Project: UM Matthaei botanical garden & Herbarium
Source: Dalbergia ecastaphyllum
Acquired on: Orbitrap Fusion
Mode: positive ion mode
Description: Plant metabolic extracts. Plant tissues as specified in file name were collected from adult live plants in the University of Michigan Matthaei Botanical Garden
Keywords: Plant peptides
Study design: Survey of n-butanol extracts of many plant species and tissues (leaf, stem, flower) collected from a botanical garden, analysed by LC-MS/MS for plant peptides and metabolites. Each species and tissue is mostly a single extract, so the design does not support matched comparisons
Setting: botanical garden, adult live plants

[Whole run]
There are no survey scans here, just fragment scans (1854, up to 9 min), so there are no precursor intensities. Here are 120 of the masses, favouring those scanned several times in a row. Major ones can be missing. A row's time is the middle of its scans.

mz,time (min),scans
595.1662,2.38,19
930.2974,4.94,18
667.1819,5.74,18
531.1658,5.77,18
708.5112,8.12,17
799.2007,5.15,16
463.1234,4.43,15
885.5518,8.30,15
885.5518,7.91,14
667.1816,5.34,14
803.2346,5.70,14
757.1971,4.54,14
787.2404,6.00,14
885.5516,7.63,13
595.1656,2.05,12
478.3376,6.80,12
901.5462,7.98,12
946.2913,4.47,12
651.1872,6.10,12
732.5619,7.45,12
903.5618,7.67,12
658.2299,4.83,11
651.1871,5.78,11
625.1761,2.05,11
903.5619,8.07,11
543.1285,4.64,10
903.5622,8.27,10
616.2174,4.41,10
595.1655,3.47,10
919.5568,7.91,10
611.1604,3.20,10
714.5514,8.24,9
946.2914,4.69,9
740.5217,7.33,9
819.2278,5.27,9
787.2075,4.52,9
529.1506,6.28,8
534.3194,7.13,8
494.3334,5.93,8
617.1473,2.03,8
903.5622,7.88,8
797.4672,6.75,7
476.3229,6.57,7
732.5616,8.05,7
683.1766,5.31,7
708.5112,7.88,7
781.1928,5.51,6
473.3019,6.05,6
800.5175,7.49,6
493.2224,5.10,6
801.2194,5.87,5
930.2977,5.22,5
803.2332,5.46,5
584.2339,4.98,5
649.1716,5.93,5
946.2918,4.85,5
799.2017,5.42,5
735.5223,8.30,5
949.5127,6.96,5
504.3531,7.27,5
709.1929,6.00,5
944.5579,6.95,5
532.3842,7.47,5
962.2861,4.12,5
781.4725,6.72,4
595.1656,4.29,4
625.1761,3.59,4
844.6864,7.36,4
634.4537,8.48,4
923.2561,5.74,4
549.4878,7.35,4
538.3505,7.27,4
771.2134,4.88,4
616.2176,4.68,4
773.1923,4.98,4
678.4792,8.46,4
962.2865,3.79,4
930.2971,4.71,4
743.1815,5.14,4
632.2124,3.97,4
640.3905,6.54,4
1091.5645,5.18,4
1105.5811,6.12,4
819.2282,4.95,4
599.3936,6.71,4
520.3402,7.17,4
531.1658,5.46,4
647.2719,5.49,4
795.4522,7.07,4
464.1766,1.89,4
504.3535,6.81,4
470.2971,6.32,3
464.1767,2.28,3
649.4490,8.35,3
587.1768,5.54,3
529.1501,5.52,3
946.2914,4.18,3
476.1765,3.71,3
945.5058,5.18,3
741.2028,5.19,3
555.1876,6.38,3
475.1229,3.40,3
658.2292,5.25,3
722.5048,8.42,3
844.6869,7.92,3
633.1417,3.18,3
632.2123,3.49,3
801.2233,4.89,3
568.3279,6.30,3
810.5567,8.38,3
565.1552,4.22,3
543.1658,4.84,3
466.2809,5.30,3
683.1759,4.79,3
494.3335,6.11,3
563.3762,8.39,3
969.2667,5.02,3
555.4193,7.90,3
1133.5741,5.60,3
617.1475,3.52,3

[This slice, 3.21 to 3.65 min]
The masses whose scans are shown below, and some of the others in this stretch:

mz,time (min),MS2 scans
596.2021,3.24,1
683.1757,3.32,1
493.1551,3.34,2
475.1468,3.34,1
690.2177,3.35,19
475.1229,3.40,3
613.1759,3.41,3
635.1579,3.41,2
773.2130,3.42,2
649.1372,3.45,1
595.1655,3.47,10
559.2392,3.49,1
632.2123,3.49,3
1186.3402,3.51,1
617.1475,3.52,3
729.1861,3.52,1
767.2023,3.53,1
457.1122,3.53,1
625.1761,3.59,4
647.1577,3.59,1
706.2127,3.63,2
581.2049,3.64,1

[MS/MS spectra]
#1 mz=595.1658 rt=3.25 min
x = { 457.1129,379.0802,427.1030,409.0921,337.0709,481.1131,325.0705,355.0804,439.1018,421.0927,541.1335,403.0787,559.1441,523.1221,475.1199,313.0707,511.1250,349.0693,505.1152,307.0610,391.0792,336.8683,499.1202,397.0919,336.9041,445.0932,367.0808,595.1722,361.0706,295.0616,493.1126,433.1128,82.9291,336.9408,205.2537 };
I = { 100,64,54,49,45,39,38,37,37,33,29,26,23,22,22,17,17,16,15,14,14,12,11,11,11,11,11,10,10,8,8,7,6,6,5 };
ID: [M+H]+, C27H30O15, OC1C(c2c(O)c(C3OC(CO)C(O)C(O)C3O)c(O)c3c(=O)cc(-c4ccc(O)cc4)oc23)OC(CO)C(O)C1O, Vicenin 2 [level 2] The spectrum does not separate it from 5,7-dihydroxy-3-(4-hydroxyphenyl)-6,8-bis[3,4,5-trihydroxy-6-(hydroxymethyl)oxan-2-yl]chromen-4-one (O=c1c(-c2ccc(O)cc2)coc2c(C3OC(CO)C(O)C(O)C3O)c(O)c(C3OC(CO)C(O)C(O)C3O)c(O)c12). Belongs to Phenylpropanoids and polyketides > Flavonoids.
Peak assignments:
307.0610 C18H11O5+
313.0707 C17H13O6+
325.0705 C18H13O6+
337.0709 C19H13O6+
355.0804 C19H15O7+
367.0808 C20H15O7+
427.1030 C22H19O9+
445.0932 C25H17O8+
457.1129 C23H21O10+
481.1131 C25H21O10+
493.1126 C26H21O10+
511.1250 C26H23O11+
541.1335 C27H25O12+ loss of 3 H2O
559.1441 C27H27O13+ loss of 2 H2O
595.1722 precursor

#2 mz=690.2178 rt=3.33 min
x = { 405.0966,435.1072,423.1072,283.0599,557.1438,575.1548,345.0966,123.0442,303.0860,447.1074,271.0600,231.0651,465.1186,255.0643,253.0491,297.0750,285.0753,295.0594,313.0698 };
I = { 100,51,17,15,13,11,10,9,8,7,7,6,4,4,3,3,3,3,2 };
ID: Formula candidates: C36H36NO13+, score 0.65. If C36H36NO13+: peaks explained: 575.1548 C31H27O11+, 557.1438 C31H25O10+, 465.1186 C25H21O9+, 447.1074 C25H19O8+, 435.1072 C24H19O8+, 423.1072 C23H19O8+, 405.0966 C23H17O7+, 345.0966 C18H17O7+, 303.0860 C16H15O6+, 283.0599 C16H11O5+, 271.0600 C15H11O5+, 231.0651 C13H11O4+, 123.0442 C7H7O2+. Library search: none.

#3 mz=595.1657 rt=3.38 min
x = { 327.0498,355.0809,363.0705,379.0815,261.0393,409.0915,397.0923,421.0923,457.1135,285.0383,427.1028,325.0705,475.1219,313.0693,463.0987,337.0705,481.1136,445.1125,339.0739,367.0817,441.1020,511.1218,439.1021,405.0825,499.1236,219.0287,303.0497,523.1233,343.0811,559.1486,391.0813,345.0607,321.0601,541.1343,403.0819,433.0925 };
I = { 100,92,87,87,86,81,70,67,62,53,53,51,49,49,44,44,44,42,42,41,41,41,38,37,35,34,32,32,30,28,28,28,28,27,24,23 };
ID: Ion formula C27H31O15+; adduct and structure open.
Peak assignments:
219.0287 C11H7O5+
261.0393 C13H9O6+
303.0497 C15H11O7+
321.0601 C15H13O8+
325.0705 C18H13O6+
327.0498 C17H11O7+
337.0705 C19H13O6+
343.0811 C18H15O7+
345.0607 C17H13O8+
355.0809 C19H15O7+
363.0705 C17H15O9+
367.0817 C20H15O7+
397.0923 C21H17O8+
405.0825 C19H17O10+
427.1028 C22H19O9+
433.0925 C24H17O8+
441.1020 C19H21O12+
445.1125 C22H21O10+
457.1135 C23H21O10+
481.1136 C25H21O10+
499.1236 C25H23O11+
523.1233 C27H23O11+
541.1343 C27H25O12+ loss of 3 H2O

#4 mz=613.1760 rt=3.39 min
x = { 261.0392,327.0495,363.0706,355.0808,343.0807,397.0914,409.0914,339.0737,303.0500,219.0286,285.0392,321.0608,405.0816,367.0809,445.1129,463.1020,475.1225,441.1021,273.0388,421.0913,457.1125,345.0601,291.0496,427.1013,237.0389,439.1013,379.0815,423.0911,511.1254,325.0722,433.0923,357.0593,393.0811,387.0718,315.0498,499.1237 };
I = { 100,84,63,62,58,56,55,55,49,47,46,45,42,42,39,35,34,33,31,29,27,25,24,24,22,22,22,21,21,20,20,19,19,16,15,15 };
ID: Likely formula C27H32O16 ([M+H]+, ion C27H33O16+).
Peak assignments:
219.0286 C11H7O5+
237.0389 C11H9O6+
261.0392 C13H9O6+
273.0388 C14H9O6+
285.0392 C15H9O6+
291.0496 C14H11O7+
303.0500 C15H11O7+
315.0498 C16H11O7+
321.0608 C15H13O8+
327.0495 C17H11O7+
343.0807 C18H15O7+
345.0601 C17H13O8+
355.0808 C19H15O7+
363.0706 C17H15O9+
387.0718 C19H15O9+
393.0811 C18H17O10+
405.0816 C19H17O10+
423.0911 C19H19O11+
433.0923 C24H17O8+
441.1021 C19H21O12+
445.1129 C22H21O10+
463.1020 C25H19O9+
475.1225 C23H23O11+
499.1237 C25H23O11+
Ranked candidates for C27H32O16 [M+H]+:
O=C(CC(=O)c1c(O)c(C2OC(CO)C(O)C(O)C2O)c(O)c(C2OC(CO)C(O)C(O)C2O)c1O)c1ccc(O)cc1: 4%
O=C1CC(O)(c2ccc(O)cc2)Oc2c1c(O)c(C1OC(CO)C(O)C(O)C1O)c(O)c2C1OC(CO)C(O)C(O)C1O: 3%
O=C1CC(c2ccc(O)c(O)c2)Oc2c1c(O)c(C1OC(CO)C(O)C(O)C1O)c(O)c2C1OC(CO)C(O)C(O)C1O (in silico): 3%
other: 90%

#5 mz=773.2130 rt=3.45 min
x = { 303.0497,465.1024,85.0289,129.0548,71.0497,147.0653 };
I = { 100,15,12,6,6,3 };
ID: Likely formula C33H40O21 ([M+H]+, ion C33H41O21+). Class: Flavonoids.
Peak assignments:
71.0497 C4H7O+
85.0289 C4H5O2+
129.0548 C6H9O3+
303.0497 C15H11O7+
465.1024 C21H21O12+
Ranked candidates for C33H40O21 [M+H]+:
CC1OC(OC2C(Oc3c(-c4ccc(O)c(O)c4)oc4cc(OC5OC(CO)C(O)C(O)C5O)cc(O)c4c3=O)OC(CO)C(O)C2O)C(O)C(O)C1O: 8%
CC1OC(OCC2OC(Oc3c(-c4ccc(O)cc4)oc4cc(O)c(OC5OC(CO)C(O)C(O)C5O)c(O)c4c3=O)C(O)C(O)C2O)C(O)C(O)C1O: 4%
CC1OC(OCC2OC(Oc3cc(O)c4c(=O)c(OC5OC(CO)C(O)C(O)C5O)c(-c5ccc(O)c(O)c5)oc4c3)C(O)C(O)C2O)C(O)C(O)C1O: 3%
other: 85%

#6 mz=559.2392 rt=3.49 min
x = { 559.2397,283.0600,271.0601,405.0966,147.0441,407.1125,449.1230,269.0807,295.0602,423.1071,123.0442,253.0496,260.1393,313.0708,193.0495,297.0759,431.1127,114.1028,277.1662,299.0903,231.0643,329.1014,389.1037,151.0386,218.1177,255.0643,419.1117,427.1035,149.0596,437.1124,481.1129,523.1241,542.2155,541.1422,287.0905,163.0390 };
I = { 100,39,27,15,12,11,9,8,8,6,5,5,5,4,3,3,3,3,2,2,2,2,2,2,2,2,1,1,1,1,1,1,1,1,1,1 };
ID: By mass alone: 123.0442 C7H7O2+, 114.1028 C5H12N3+. Formula: undetermined. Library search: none.

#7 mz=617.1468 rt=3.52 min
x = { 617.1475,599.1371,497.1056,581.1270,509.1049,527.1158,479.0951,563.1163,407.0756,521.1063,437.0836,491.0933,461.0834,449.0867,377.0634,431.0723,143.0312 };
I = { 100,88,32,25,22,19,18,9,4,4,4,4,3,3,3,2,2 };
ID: This mass peaks at the same time as that of scan 1, and together they fit one molecule, C27H30O15, as [M+H]+ there and [M+Na]+ here. Likely Vicenin 2, O=c1cc(-c2ccc(O)cc2)oc2c(C3OC(CO)C(O)C(O)C3O)c(O)c(C3OC(CO)C(O)C(O)C3O)c(O)c12 (C27H30O15, [M+Na]+). Class: Flavonoids.
Peak assignments:
437.0836 C21H18NaO9+
479.0951 C23H20NaO10+
497.1056 C23H22NaO11+
509.1049 C24H22NaO11+
527.1158 C24H24NaO12+ loss of C3H6O3
599.1371 C27H28NaO14+ loss of H2O
617.1475 precursor
Ranked candidates for C27H30O15 [M+Na]+:
Vicenin 2, O=c1cc(-c2ccc(O)cc2)oc2c(C3OC(CO)C(O)C(O)C3O)c(O)c(C3OC(CO)C(O)C(O)C3O)c(O)c12: 83%
O=c1c(-c2ccc(O)cc2)coc2c(C3OC(CO)C(O)C(O)C3O)c(O)c(C3OC(CO)C(O)C(O)C3O)c(O)c12: 4%
other: 13%

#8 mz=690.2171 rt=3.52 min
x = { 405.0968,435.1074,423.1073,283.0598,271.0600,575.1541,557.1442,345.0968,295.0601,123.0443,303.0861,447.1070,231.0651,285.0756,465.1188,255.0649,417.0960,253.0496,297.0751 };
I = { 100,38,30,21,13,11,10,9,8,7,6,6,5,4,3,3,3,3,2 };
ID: By mass alone: 123.0443 C7H7O2+. Formula candidates: C36H36NO13+, score 0.27. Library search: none.

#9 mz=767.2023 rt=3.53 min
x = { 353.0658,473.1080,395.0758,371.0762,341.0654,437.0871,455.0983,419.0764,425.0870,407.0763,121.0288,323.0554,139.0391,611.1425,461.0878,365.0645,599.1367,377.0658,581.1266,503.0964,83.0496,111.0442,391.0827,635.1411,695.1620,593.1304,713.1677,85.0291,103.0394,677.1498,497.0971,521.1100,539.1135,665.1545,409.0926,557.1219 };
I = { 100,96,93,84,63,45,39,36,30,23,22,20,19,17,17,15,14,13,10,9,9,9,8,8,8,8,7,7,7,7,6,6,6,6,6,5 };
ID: Likely formula C34H38O20 ([M+H]+, ion C34H39O20+).
Peak assignments:
83.0496 C5H7O+
85.0291 C4H5O2+
103.0394 C4H7O3+
111.0442 C6H7O2+
121.0288 C7H5O2+
139.0391 C7H7O3+
323.0554 C18H11O6+
341.0654 C18H13O7+
353.0658 C19H13O7+
371.0762 C19H15O8+
377.0658 C21H13O7+
395.0758 C21H15O8+
407.0763 C22H15O8+
409.0926 C22H17O8+
419.0764 C23H15O8+
425.0870 C22H17O9+
437.0871 C23H17O9+
455.0983 C23H19O10+
473.1080 C23H21O11+
635.1411 C32H27O14+
665.1545 C26H33O20+
677.1498 C34H29O15+
695.1620 C34H31O16+

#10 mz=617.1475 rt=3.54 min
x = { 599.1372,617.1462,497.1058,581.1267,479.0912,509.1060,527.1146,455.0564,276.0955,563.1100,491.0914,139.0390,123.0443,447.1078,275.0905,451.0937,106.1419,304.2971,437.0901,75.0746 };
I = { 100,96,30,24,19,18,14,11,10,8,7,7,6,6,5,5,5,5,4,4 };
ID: This mass peaks at the same time as that of scan 1, and the two masses fit one molecule, C27H30O15, as [M+H]+ there and [M+Na]+ here. Likely Vicenin 2, O=c1cc(-c2ccc(O)cc2)oc2c(C3OC(CO)C(O)C(O)C3O)c(O)c(C3OC(CO)C(O)C(O)C3O)c(O)c12 (C27H30O15, [M+Na]+). Class: Flavonoids.
Peak assignments:
123.0443 C7H7O2+
139.0390 C7H7O3+
437.0901 C14H22NaO14+
447.1078 C25H19O8+
497.1058 C23H22NaO11+
509.1060 C24H22NaO11+
599.1372 C27H28NaO14+ loss of H2O
617.1462 precursor
Ranked candidates for C27H30O15 [M+Na]+:
Vicenin 2, O=c1cc(-c2ccc(O)cc2)oc2c(C3OC(CO)C(O)C(O)C3O)c(O)c(C3OC(CO)C(O)C(O)C3O)c(O)c12: 81%
O=c1c(-c2ccc(O)cc2)coc2c(C3OC(CO)C(O)C(O)C3O)c(O)c(C3OC(CO)C(O)C(O)C3O)c(O)c12: 4%
other: 15%

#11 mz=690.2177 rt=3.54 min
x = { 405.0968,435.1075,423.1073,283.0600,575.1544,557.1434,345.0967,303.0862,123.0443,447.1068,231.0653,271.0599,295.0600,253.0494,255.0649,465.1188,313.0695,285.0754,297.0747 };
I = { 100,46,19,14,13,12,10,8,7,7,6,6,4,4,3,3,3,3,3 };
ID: Formula candidates: C36H36NO13+, score 0.62. If C36H36NO13+: peaks explained: 575.1544 C31H27O11+, 557.1434 C31H25O10+, 447.1068 C25H19O8+, 435.1075 C24H19O8+, 423.1073 C23H19O8+, 405.0968 C23H17O7+, 345.0967 C18H17O7+, 303.0862 C16H15O6+, 283.0600 C16H11O5+, 271.0599 C15H11O5+, 231.0653 C13H11O4+, 123.0443 C7H7O2+. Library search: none.

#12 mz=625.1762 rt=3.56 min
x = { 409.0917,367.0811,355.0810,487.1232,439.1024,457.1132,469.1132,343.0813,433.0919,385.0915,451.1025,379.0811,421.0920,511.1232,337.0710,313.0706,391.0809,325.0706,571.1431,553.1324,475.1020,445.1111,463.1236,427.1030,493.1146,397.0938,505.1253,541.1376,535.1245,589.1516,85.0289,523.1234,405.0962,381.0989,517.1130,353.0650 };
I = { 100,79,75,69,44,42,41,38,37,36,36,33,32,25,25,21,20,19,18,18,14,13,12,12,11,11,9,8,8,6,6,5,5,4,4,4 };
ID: Ion formula C28H33O16+; adduct and structure open.
Peak assignments:
85.0289 C4H5O2+
313.0706 C17H13O6+
325.0706 C18H13O6+
337.0710 C19H13O6+
343.0813 C18H15O7+
355.0810 C19H15O7+
367.0811 C20H15O7+
385.0915 C20H17O8+
427.1030 C22H19O9+
457.1132 C23H21O10+
463.1236 C22H23O11+
475.1020 C26H19O9+
487.1232 C24H23O11+
493.1146 C26H21O10+
511.1232 C26H23O11+
523.1234 C27H23O11+
535.1245 C28H23O11+

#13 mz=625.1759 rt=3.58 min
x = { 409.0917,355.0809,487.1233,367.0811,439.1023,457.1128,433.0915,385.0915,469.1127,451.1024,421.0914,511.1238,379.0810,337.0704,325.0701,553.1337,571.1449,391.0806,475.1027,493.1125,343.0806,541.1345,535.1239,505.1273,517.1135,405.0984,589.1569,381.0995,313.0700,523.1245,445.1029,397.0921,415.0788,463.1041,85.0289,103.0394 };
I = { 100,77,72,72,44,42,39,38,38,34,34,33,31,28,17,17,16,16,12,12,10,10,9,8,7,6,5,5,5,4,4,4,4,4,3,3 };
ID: Ion formula C28H33O16+; adduct and structure open.
Peak assignments:
313.0700 C17H13O6+
325.0701 C18H13O6+
337.0704 C19H13O6+
343.0806 C18H15O7+
355.0809 C19H15O7+
367.0811 C20H15O7+
385.0915 C20H17O8+
397.0921 C21H17O8+
457.1128 C23H21O10+
475.1027 C26H19O9+
487.1233 C24H23O11+
493.1125 C26H21O10+
511.1238 C26H23O11+
523.1245 C27H23O11+
535.1239 C28H23O11+
541.1345 C27H25O12+
553.1337 C28H25O12+
571.1449 C28H27O13+ loss of 3 H2O
589.1569 C28H29O14+ loss of 2 H2O

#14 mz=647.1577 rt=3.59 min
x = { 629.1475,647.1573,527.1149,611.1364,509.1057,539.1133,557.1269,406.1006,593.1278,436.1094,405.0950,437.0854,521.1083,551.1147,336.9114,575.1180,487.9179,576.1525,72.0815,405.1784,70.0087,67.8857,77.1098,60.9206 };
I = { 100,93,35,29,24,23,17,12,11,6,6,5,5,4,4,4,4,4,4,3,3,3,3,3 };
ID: Likely formula C28H32O16 ([M+Na]+, ion C28H32NaO16+).
Peak assignments:
405.0950 C21H18NaO7+
437.0854 C21H18NaO9+
509.1057 C24H22NaO11+
521.1083 C27H21O11+
527.1149 C24H24NaO12+
557.1269 C25H26NaO13+ loss of C3H6O3
629.1475 C28H30NaO15+ loss of H2O
647.1573 precursor
Ranked candidates for C28H32O16 [M+Na]+:
3,8-Di-C-glucopyranosyldiosmetin, COc1ccc(-c2oc3c(C4OC(CO)C(O)C(O)C4O)c(O)cc(O)c3c(=O)c2C2OC(CO)C(O)C(O)C2O)cc1O: 19%
COc1cc(-c2cc(=O)c3c(O)c(C4OC(CO)C(O)C(O)C4O)c(O)c(C4OC(CO)C(O)C(O)C4O)c3o2)ccc1O: 10%
COc1ccc(-c2cc(=O)c3c(O)c(C4OC(CO)C(O)C(O)C4O)c(O)c(C4OC(CO)C(O)C(O)C4O)c3o2)cc1O: 10%
COc1ccc(-c2oc3c(C4OC(CO)C(O)C(O)C4O)c(O)c(C4OC(CO)C(O)C(O)C4O)c(O)c3c(=O)c2O)cc1: 4%
other: 57%

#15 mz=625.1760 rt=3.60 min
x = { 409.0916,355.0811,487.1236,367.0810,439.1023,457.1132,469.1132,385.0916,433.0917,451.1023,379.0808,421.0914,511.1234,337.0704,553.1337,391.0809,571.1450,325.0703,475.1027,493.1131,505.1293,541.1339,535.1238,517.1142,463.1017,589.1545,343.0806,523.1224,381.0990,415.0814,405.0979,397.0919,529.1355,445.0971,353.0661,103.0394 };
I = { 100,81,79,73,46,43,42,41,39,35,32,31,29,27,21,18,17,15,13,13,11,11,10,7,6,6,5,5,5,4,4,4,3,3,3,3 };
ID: Elutes with scan 14, and the two masses fit one molecule, C28H32O16, as [M+Na]+ there and [M+H]+ here. So this ion is probably C28H33O16+.
Peak assignments:
325.0703 C18H13O6+
337.0704 C19H13O6+
343.0806 C18H15O7+
355.0811 C19H15O7+
367.0810 C20H15O7+
385.0916 C20H17O8+
457.1132 C23H21O10+
463.1017 C25H19O9+
475.1027 C26H19O9+
487.1236 C24H23O11+
493.1131 C26H21O10+
511.1234 C26H23O11+
523.1224 C27H23O11+
535.1238 C28H23O11+
541.1339 C27H25O12+
553.1337 C28H25O12+
571.1450 C28H27O13+ loss of 3 H2O
589.1545 C28H29O14+ loss of 2 H2O

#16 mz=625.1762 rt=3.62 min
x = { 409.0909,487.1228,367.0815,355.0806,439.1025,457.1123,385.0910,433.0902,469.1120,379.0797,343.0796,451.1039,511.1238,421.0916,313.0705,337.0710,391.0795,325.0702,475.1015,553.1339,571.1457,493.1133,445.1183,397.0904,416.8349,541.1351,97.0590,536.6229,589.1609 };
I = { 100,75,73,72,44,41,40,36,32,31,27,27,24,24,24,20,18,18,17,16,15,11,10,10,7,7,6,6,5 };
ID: Appears at about the same time as scan 14, and the two masses fit one molecule, C28H32O16, as [M+Na]+ there and [M+H]+ here. So this ion is probably C28H33O16+.
Peak assignments:
313.0705 C17H13O6+
325.0702 C18H13O6+
337.0710 C19H13O6+
355.0806 C19H15O7+
367.0815 C20H15O7+
385.0910 C20H17O8+
445.1183 C15H25O15+
457.1123 C23H21O10+
475.1015 C26H19O9+
487.1228 C24H23O11+
493.1133 C26H21O10+
511.1238 C26H23O11+
541.1351 C27H25O12+
553.1339 C28H25O12+
571.1457 C28H27O13+ loss of 3 H2O

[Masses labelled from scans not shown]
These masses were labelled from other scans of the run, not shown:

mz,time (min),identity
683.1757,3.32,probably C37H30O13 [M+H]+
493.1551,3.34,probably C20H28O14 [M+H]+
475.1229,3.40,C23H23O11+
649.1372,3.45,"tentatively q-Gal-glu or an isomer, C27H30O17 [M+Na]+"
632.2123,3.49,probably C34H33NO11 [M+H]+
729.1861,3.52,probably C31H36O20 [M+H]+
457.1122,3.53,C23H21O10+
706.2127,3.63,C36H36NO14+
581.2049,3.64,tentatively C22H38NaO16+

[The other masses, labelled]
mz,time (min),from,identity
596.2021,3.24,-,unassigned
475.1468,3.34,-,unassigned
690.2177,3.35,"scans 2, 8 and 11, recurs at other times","unassigned (perhaps background, or a peak's tail)"
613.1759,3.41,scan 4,probably C27H32O16 [M+H]+
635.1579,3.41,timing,probably [M+Na]+ of the molecule that gives 613.1759 (C27H32O16)
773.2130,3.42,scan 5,probably C33H40O21 [M+H]+
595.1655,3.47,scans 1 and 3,"putatively Vicenin 2 or an isomer, C27H30O15 [M+H]+"
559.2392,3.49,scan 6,unassigned
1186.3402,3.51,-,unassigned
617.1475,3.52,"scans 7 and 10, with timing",probably [M+Na]+ of the molecule that gives 595.1655 (putatively Vicenin 2 or an isomer)
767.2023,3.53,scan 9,probably C34H38O20 [M+H]+
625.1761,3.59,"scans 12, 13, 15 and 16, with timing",probably [M+H]+ of the molecule that gives 647.1577 (C28H32O16)
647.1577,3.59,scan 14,probably C28H32O16 [M+Na]+

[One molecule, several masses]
- At 3.41 min, 2 masses probably come from one molecule, C27H32O16: 613.1759 [M+H]+ and 635.1579 [M+Na]+.
- At 3.47 min, 2 masses probably come from one molecule, putatively Vicenin 2 or an isomer (C27H30O15): 595.1655 [M+H]+ and 617.1475 [M+Na]+.
- At 3.59 min, 2 masses probably come from one molecule, C28H32O16: 647.1577 [M+Na]+ and 625.1761 [M+H]+.